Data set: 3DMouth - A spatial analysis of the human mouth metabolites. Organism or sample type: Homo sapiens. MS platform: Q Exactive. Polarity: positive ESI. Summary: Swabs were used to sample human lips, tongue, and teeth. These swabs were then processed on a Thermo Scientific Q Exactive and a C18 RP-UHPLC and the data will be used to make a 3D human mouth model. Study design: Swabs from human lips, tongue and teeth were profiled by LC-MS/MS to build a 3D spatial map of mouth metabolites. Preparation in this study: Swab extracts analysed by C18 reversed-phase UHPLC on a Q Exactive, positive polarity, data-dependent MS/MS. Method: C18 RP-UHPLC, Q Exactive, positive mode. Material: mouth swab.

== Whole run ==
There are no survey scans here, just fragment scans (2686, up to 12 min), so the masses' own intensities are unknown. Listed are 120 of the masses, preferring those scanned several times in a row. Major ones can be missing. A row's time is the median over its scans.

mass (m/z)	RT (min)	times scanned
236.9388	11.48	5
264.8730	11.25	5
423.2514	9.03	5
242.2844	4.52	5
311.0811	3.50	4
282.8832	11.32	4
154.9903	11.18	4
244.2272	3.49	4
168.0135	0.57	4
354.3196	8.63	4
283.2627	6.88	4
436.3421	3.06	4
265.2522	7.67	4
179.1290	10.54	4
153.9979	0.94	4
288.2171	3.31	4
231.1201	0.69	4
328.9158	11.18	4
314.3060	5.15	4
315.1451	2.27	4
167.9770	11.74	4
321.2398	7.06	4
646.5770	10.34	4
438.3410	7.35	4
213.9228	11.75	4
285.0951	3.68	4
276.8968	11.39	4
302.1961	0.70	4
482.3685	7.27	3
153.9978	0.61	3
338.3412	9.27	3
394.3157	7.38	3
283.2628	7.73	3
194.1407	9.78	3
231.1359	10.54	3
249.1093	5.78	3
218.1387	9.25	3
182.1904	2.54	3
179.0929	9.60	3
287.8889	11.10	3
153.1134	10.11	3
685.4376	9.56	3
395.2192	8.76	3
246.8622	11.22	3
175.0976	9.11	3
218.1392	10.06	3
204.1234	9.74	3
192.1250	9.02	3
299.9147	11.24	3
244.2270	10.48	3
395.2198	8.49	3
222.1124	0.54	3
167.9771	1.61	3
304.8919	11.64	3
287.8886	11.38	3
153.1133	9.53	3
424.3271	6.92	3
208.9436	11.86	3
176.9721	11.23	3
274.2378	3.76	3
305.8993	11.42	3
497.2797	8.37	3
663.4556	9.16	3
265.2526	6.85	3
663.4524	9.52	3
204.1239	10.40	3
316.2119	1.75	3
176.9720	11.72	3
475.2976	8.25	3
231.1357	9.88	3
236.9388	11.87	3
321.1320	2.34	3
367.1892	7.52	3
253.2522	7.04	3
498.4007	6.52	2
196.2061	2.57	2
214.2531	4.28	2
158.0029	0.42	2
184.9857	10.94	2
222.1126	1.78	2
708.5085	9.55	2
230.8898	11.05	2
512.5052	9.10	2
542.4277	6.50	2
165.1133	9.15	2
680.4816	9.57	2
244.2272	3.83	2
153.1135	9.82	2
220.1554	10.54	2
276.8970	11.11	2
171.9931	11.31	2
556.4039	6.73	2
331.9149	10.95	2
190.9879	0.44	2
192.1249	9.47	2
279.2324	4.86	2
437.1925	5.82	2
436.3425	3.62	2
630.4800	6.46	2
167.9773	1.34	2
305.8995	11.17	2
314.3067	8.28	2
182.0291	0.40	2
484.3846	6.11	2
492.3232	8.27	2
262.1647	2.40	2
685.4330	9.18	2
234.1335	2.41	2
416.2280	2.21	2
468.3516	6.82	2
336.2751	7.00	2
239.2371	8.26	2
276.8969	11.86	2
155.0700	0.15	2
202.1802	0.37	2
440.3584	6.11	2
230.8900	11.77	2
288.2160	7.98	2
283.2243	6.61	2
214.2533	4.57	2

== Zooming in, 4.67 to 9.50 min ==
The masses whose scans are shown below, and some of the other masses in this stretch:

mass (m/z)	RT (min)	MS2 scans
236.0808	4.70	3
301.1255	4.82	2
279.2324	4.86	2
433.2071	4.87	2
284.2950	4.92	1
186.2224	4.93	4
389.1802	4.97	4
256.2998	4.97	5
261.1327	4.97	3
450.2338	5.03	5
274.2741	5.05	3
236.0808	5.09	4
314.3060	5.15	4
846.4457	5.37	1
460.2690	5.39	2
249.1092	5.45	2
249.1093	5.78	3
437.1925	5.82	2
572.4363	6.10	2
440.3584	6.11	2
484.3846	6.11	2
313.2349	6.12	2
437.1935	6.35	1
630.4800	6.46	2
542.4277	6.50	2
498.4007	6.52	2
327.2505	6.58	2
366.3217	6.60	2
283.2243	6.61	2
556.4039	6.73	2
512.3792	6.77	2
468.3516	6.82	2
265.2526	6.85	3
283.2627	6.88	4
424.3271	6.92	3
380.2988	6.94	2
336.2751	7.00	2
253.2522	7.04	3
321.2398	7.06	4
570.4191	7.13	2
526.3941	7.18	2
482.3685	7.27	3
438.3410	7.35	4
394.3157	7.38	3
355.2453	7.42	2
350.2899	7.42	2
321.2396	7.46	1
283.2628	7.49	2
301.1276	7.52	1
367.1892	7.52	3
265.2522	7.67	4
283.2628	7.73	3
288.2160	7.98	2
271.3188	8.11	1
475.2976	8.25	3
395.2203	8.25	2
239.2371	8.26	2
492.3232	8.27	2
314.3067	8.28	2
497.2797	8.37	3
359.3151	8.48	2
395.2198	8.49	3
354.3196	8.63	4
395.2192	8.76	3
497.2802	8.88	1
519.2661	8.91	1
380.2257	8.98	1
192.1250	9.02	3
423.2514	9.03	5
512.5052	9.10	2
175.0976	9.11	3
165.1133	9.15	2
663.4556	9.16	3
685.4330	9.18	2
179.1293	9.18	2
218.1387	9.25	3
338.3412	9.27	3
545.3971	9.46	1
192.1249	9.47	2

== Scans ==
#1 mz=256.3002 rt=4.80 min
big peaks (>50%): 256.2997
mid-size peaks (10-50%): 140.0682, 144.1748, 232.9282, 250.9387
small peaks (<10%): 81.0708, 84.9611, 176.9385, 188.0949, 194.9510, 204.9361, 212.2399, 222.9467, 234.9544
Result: Composition C17H38N+; not identified further. This scan alone may not settle the call.

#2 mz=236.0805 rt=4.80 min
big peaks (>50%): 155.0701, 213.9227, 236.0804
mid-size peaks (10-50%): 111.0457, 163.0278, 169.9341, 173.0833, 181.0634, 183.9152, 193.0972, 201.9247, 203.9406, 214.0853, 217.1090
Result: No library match. No formula scored well. Fragments with one fitting formula: 111.0457 C6H7O2+.

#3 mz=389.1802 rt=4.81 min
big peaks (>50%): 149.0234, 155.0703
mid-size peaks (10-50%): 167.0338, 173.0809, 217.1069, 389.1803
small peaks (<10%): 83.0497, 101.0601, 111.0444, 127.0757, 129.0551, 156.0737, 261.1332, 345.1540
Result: Tentatively 1,4,7,14,17-pentaoxacyclotricosane-8,13,18,23-tetrone, O=C1CCCCC(=O)OCCOC(=O)CCCCC(=O)OCCOCCO1 (C18H28O9, [M+H]+).
Candidates for C18H28O9 [M+H]+, with the chance of each: 1,4,7,14,17-pentaoxacyclotricosane-8,13,18,23-tetrone, O=C1CCCCC(=O)OCCOC(=O)CCCCC(=O)OCCOCCO1: 0.64; not listed: 0.36
Annotated peaks: 83.0497 = C5H7O+; 111.0444 = C6H7O2+; 149.0234 = C8H5O3+; 167.0338 = C8H7O4+; 173.0809 = C8H13O4+; 217.1069 = C10H17O5+; 389.1803 = precursor

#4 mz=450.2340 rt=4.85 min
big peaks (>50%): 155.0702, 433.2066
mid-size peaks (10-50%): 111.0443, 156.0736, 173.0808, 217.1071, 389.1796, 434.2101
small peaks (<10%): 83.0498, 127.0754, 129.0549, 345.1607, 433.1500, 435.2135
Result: Likely 1,4,7,14,17,20-hexaoxacyclohexacosane-8,13,21,26-tetrone, O=C1CCCCC(=O)OCCOCCOC(=O)CCCCC(=O)OCCOCCO1 (C20H32O10, [M+NH4]+). Likely class: Carboxylic acids and derivatives.
Candidates for C20H32O10 [M+NH4]+, with the chance of each: 1,4,7,14,17,20-hexaoxacyclohexacosane-8,13,21,26-tetrone, O=C1CCCCC(=O)OCCOCCOC(=O)CCCCC(=O)OCCOCCO1: 0.74; not listed: 0.26
Annotated peaks: 83.0498 = C5H7O+; 111.0443 = C6H7O2+; 173.0808 = C8H13O4+; 217.1071 = C10H17O5+; 389.1796 = C18H29O9+; 433.2066 = C20H33O10+

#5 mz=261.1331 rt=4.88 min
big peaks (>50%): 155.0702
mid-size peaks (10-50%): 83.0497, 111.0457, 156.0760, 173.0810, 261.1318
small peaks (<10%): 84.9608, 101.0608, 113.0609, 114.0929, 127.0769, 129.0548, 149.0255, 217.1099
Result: Probably not a sample metabolite as such: magnesium adduct ion, MgC12H19N3O2+.

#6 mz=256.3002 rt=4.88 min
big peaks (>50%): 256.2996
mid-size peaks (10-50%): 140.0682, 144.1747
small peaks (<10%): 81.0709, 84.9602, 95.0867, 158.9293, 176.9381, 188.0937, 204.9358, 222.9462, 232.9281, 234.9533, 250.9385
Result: Composition C17H38N+; not identified further. This scan alone may not settle the call.

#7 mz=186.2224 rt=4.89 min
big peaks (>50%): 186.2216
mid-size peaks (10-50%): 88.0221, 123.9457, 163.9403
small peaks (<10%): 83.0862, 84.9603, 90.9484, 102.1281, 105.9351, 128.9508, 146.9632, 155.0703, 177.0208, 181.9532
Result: Tentative composition C12H28N+. Possibly formed in the source.

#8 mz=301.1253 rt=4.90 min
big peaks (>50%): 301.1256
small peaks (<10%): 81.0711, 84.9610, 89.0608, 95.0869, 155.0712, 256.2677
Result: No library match. No formula scored well. Fragments with one fitting formula: 95.0869 C7H11+, 89.0608 C4H9O2+, 81.0711 C6H9+. Commonly read as 89.0608 (polyethylene glycol unit), though other structures fit.

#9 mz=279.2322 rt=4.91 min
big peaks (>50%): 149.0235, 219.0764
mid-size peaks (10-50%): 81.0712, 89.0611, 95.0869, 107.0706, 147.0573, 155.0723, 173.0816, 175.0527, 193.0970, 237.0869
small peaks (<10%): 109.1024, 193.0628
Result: Composition C18H31O2+; not identified further. This scan alone may not settle the call. Much of the strong signal is not assigned to this ion.

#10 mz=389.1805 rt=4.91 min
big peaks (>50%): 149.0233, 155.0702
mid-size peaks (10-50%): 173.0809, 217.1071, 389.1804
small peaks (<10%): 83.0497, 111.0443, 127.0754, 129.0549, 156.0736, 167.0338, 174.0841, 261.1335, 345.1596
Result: Tentatively 1,4,7,14,17-pentaoxacyclotricosane-8,13,18,23-tetrone, O=C1CCCCC(=O)OCCOC(=O)CCCCC(=O)OCCOCCO1 (C18H28O9, [M+H]+).
Candidates for C18H28O9 [M+H]+, with the chance of each: 1,4,7,14,17-pentaoxacyclotricosane-8,13,18,23-tetrone, O=C1CCCCC(=O)OCCOC(=O)CCCCC(=O)OCCOCCO1: 0.64; not listed: 0.36
Annotated peaks: 83.0497 = C5H7O+; 111.0443 = C6H7O2+; 149.0233 = C8H5O3+; 167.0338 = C8H7O4+; 173.0809 = C8H13O4+; 217.1071 = C10H17O5+; 389.1804 = precursor

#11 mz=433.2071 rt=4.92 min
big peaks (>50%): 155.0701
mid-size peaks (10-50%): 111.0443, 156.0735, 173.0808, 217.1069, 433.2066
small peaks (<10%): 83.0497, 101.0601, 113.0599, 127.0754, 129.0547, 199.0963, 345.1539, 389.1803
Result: Tentatively 1,4,7,14,17,20-hexaoxacyclohexacosane-8,13,21,26-tetrone, O=C1CCCCC(=O)OCCOCCOC(=O)CCCCC(=O)OCCOCCO1 (C20H32O10, [M+H]+). Likely class: Carboxylic acids and derivatives.
Candidates for C20H32O10 [M+H]+, with the chance of each: 1,4,7,14,17,20-hexaoxacyclohexacosane-8,13,21,26-tetrone, O=C1CCCCC(=O)OCCOCCOC(=O)CCCCC(=O)OCCOCCO1: 0.67; not listed: 0.33
Annotated peaks: 83.0497 = C5H7O+; 111.0443 = C6H7O2+; 127.0754 = C7H11O2+; 129.0547 = C6H9O3+; 173.0808 = C8H13O4+; 217.1069 = C10H17O5+; 389.1803 = C18H29O9+; 433.2066 = precursor

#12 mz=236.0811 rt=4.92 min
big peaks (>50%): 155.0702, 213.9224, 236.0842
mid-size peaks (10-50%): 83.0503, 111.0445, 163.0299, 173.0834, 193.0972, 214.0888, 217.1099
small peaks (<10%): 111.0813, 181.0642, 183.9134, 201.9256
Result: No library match. No formula scored well.

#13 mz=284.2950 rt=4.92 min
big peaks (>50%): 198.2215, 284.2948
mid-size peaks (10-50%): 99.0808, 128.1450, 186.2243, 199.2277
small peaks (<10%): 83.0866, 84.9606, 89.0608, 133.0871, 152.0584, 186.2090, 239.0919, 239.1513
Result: C18H38NO+; most likely C18H37NO as [M+H]+. No structure assigned. This scan alone may not settle the call.
Annotated peaks: 83.0866 = C6H11+; 99.0808 = C6H11O+; 128.1450 = C8H18N+; 198.2215 = C13H28N+; 284.2948 = precursor

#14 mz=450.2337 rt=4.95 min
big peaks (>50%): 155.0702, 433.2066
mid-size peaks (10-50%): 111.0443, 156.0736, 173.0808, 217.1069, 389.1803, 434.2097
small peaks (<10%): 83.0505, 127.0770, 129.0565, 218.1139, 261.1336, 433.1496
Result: Likely 1,4,7,14,17,20-hexaoxacyclohexacosane-8,13,21,26-tetrone, O=C1CCCCC(=O)OCCOCCOC(=O)CCCCC(=O)OCCOCCO1 (C20H32O10, [M+NH4]+). Likely class: Carboxylic acids and derivatives.
Candidates for C20H32O10 [M+NH4]+, with the chance of each: 1,4,7,14,17,20-hexaoxacyclohexacosane-8,13,21,26-tetrone, O=C1CCCCC(=O)OCCOCCOC(=O)CCCCC(=O)OCCOCCO1: 0.74; not listed: 0.26
Annotated peaks: 83.0505 = C5H7O+; 111.0443 = C6H7O2+; 127.0770 = C7H11O2+; 173.0808 = C8H13O4+; 217.1069 = C10H17O5+; 389.1803 = C18H29O9+; 433.2066 = C20H33O10+

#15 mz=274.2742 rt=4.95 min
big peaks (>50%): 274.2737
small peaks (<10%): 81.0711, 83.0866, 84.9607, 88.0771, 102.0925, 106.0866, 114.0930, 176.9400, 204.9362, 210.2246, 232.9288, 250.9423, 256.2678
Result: Composition C16H36NO2+; not identified further. This scan alone may not settle the call.

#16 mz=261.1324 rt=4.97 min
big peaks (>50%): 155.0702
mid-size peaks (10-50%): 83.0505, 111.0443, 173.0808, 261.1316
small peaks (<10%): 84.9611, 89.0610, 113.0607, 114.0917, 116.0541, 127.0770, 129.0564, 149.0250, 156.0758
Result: Probably not a sample metabolite as such: magnesium adduct ion, MgC12H19N3O2+.

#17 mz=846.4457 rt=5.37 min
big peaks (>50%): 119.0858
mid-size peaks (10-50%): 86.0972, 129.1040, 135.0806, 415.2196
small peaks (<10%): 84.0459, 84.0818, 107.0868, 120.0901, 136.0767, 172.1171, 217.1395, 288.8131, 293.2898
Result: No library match. No formula scored well. Fragments with one fitting formula: 129.1040 C6H13N2O+, 86.0972 C5H12N+, 84.0818 C5H10N+. Commonly read as 86.0972 (leucine or isoleucine immonium), though other structures fit.

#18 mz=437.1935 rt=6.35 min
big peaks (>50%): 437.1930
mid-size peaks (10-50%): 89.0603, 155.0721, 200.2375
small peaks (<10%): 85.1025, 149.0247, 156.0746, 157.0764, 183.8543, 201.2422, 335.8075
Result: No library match. No formula scored well. Fragments with one fitting formula: 89.0603 C4H9O2+, 85.1025 C6H13+. Commonly read as 89.0603 (polyethylene glycol unit), though other structures fit.

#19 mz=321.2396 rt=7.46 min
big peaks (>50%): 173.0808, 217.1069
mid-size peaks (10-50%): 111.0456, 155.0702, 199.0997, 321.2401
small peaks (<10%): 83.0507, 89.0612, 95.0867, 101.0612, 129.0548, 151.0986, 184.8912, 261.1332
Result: Tentative composition C18H34NaO3+. This scan alone may not settle the call. Much of the strong signal is not assigned to this ion.

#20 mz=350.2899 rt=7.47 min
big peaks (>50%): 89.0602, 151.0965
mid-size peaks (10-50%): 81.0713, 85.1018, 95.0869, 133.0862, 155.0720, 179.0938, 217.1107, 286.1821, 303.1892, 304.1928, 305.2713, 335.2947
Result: C18H40NO5+; most likely C18H36O5 as [M+NH4]+. No structure assigned. This scan alone may not settle the call.
Candidates for C18H36O5 [M+NH4]+, with the chance of each: CCCCCCCCCCCOCCOCCOCCOC=O (in silico): 0.14; not listed: 0.86
Annotated peaks: 81.0713 = C6H9+; 85.1018 = C6H13+; 95.0869 = C7H11+; 151.0965 = C6H15O4+; 179.0938 = C7H15O5+; 305.2713 = C17H37O4+

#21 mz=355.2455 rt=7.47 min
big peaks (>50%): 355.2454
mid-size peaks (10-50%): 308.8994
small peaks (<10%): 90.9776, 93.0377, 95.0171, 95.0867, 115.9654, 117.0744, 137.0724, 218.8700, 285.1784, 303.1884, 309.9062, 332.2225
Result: Comes out with scan 20, and the two masses fit one molecule, C18H36O5, as [M+NH4]+ there and [M+Na]+ here. The ion is then C18H36NaO5+.

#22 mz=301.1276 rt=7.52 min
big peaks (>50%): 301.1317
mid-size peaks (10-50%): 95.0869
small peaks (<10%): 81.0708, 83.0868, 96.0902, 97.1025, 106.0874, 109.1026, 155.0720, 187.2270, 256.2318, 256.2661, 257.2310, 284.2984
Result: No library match. No formula scored well. Fragments with one fitting formula: 109.1026 C8H13+, 106.0874 C4H12NO2+, 97.1025 C7H13+, 95.0869 C7H11+, 83.0868 C6H11+, 81.0708 C6H9+.

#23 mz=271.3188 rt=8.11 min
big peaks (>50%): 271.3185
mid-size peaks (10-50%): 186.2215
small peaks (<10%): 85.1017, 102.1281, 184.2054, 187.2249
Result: Tentative composition C18H40N+. The selected precursor is its M+1 isotope peak.

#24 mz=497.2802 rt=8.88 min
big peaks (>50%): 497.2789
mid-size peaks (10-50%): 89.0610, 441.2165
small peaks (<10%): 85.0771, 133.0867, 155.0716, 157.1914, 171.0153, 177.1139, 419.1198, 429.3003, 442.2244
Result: Tentative composition C28H43NaO4P+. Another ion of the same compound would help confirm this.

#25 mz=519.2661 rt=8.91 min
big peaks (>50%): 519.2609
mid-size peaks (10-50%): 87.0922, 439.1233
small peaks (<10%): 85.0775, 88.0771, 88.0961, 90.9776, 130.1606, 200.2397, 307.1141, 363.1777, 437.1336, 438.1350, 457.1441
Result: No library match. No formula scored well. Fragments with one fitting formula: 130.1606 C8H20N+, 87.0922 C4H11N2+, 85.0775 C4H9N2+.

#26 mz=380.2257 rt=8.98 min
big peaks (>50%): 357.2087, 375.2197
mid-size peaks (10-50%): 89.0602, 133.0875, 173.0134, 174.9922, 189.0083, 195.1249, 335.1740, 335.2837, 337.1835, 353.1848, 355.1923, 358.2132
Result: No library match. No formula scored well. Fragments with one fitting formula: 89.0602 C4H9O2+. Commonly read as 89.0602 (polyethylene glycol unit), though other structures fit.

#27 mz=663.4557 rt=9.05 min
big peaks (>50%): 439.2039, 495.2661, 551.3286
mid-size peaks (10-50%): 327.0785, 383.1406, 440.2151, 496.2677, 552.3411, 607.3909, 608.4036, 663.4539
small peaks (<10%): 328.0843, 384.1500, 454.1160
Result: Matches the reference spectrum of Tris(2,4-di-tert-butylphenyl)phosphate. Formula C42H63O4P, ion [M+H]+, structure c1(C(C)(C)C)cc(C(C)(C)C)ccc1OP(=O)(Oc1ccc(C(C)(C)C)cc1C(C)(C)C)Oc1ccc(C(C)(C)C)cc1C(C)(C)C.
Annotated peaks: 327.0785 = C18H16O4P+; 383.1406 = C22H24O4P+; 439.2039 = C26H32O4P+; 495.2661 = C30H40O4P+; 551.3286 = C34H48O4P+; 607.3909 = C38H56O4P+; 663.4539 = precursor

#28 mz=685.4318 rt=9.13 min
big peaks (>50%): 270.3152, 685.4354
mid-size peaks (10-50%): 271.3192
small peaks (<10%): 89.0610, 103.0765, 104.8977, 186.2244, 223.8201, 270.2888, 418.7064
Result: Comes out with scan 27, and together they fit one molecule, C42H63O4P, as [M+H]+ there and [M+Na]+ here. The ion is then C42H63NaO4P+.

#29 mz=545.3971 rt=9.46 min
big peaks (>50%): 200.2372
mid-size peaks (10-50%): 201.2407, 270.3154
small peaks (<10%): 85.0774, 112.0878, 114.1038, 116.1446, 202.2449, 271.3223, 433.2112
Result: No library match. Candidate ion formulas, none certain: C32H53N2O5+ 0.12.

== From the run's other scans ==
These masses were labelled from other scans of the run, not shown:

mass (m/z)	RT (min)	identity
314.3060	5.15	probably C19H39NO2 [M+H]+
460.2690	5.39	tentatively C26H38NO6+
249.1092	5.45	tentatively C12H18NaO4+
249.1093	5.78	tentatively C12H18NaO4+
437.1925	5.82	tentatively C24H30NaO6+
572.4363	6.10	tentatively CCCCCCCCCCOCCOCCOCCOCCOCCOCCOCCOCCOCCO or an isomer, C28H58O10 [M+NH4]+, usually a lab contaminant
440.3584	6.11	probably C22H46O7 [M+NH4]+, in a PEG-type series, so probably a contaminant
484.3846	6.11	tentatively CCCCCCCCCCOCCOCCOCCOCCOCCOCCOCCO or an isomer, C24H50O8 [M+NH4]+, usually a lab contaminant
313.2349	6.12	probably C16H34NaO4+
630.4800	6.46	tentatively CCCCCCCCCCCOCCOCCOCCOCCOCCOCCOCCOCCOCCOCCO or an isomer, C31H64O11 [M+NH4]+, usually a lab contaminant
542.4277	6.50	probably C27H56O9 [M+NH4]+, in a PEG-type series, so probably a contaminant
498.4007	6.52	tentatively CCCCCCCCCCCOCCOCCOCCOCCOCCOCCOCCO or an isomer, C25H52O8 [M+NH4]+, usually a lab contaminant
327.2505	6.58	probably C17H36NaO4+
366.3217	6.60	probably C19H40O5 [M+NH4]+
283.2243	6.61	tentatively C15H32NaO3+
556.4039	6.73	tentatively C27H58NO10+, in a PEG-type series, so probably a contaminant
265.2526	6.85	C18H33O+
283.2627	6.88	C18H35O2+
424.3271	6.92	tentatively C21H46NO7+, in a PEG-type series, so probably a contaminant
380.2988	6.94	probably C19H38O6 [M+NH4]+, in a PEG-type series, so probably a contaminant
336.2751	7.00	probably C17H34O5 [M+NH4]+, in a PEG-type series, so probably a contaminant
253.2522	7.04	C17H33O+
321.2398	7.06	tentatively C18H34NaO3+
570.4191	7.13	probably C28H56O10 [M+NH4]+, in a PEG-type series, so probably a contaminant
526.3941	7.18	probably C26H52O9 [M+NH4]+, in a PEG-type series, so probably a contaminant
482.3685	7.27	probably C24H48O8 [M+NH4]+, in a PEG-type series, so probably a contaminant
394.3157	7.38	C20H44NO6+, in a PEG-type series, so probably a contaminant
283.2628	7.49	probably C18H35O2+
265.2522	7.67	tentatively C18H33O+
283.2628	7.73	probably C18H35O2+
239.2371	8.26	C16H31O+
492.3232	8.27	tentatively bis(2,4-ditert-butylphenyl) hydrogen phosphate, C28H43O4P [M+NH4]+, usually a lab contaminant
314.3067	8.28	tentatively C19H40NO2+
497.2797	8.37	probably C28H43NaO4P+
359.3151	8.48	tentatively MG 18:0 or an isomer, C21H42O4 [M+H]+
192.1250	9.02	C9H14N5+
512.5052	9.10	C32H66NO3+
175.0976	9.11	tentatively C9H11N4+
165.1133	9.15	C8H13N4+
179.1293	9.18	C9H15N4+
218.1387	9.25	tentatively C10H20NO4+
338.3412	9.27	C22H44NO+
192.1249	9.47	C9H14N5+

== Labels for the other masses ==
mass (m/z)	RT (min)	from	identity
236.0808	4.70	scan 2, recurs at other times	no label (perhaps background, or a peak's tail)
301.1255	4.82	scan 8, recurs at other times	no label (perhaps background, or a peak's tail)
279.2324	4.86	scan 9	probably C18H31O2+ (the spectrum may be mixed)
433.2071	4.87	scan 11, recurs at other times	tentatively 1,4,7,14,17,20-hexaoxacyclohexacosane-8,13,21,26-tetrone, C20H32O10 [M+H]+, usually a lab contaminant (perhaps background, or a peak's tail)
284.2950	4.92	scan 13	probably C18H37NO [M+H]+
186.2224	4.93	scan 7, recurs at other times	tentatively C12H28N+ (perhaps background, or a peak's tail)
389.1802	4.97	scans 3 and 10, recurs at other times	tentatively 1,4,7,14,17-pentaoxacyclotricosane-8,13,18,23-tetrone, C18H28O9 [M+H]+, usually a lab contaminant (perhaps background, or a peak's tail)
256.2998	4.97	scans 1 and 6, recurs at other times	probably C17H38N+ (perhaps background, or a peak's tail)
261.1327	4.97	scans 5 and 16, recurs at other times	probably a magnesium adduct ion (perhaps background, or a peak's tail)
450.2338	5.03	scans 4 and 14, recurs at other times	likely 1,4,7,14,17,20-hexaoxacyclohexacosane-8,13,21,26-tetrone, C20H32O10 [M+NH4]+, usually a lab contaminant (perhaps background, or a peak's tail)
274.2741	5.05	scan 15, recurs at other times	probably C16H36NO2+ (perhaps background, or a peak's tail)
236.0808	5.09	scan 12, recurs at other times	no label (perhaps background, or a peak's tail)
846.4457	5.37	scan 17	no label
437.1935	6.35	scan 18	no label
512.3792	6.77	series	likely an ethoxylated polymer, one of a series 44.026 Da apart in neutral mass
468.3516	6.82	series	likely an ethoxylated polymer, one of a series 44.026 Da apart in neutral mass
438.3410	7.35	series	likely an ethoxylated polymer, one of a series 44.026 Da apart in neutral mass
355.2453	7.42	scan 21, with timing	probably [M+Na]+ of the molecule that gives 350.2899 (C18H36O5), in a PEG-type series, so probably a contaminant
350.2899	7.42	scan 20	probably C18H36O5 [M+NH4]+, in a PEG-type series, so probably a contaminant
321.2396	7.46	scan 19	tentatively C18H34NaO3+ (the spectrum may be mixed)
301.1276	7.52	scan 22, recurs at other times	no label (perhaps background, or a peak's tail)
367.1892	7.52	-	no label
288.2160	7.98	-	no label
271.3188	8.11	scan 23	perhaps an isotope peak of C18H40N+
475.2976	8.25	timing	probably [M+H]+ of the molecule that gives 492.3232 (C28H43O4P), usually a lab contaminant
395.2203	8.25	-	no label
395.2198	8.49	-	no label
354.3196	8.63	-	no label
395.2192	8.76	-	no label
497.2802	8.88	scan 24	tentatively C28H43NaO4P+
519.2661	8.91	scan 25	no label
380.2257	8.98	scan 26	no label
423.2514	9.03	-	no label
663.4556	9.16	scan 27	putatively Tris(2,4-di-tert-butylphenyl)phosphate, C42H63O4P [M+H]+, usually a lab contaminant
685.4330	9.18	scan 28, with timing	probably [M+Na]+ of the molecule that gives 663.4556 (putatively Tris(2,4-di-tert-butylphenyl)phosphate), usually a lab contaminant
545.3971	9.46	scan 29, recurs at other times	no label (perhaps background, or a peak's tail)

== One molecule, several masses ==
- At 7.42 min, 2 masses probably come from one molecule, C18H36O5, in a PEG-type series, so probably a contaminant: 350.2899 [M+NH4]+ and 355.2453 [M+Na]+.
- At 8.27 min, 2 masses probably come from one molecule, tentatively bis(2,4-ditert-butylphenyl) hydrogen phosphate (C28H43O4P), usually a lab contaminant: 492.3232 [M+NH4]+ and 475.2976 [M+H]+.
- At 9.16 min, 2 masses probably come from one molecule, putatively Tris(2,4-di-tert-butylphenyl)phosphate (C42H63O4P), usually a lab contaminant: 663.4556 [M+H]+ and 685.4330 [M+Na]+.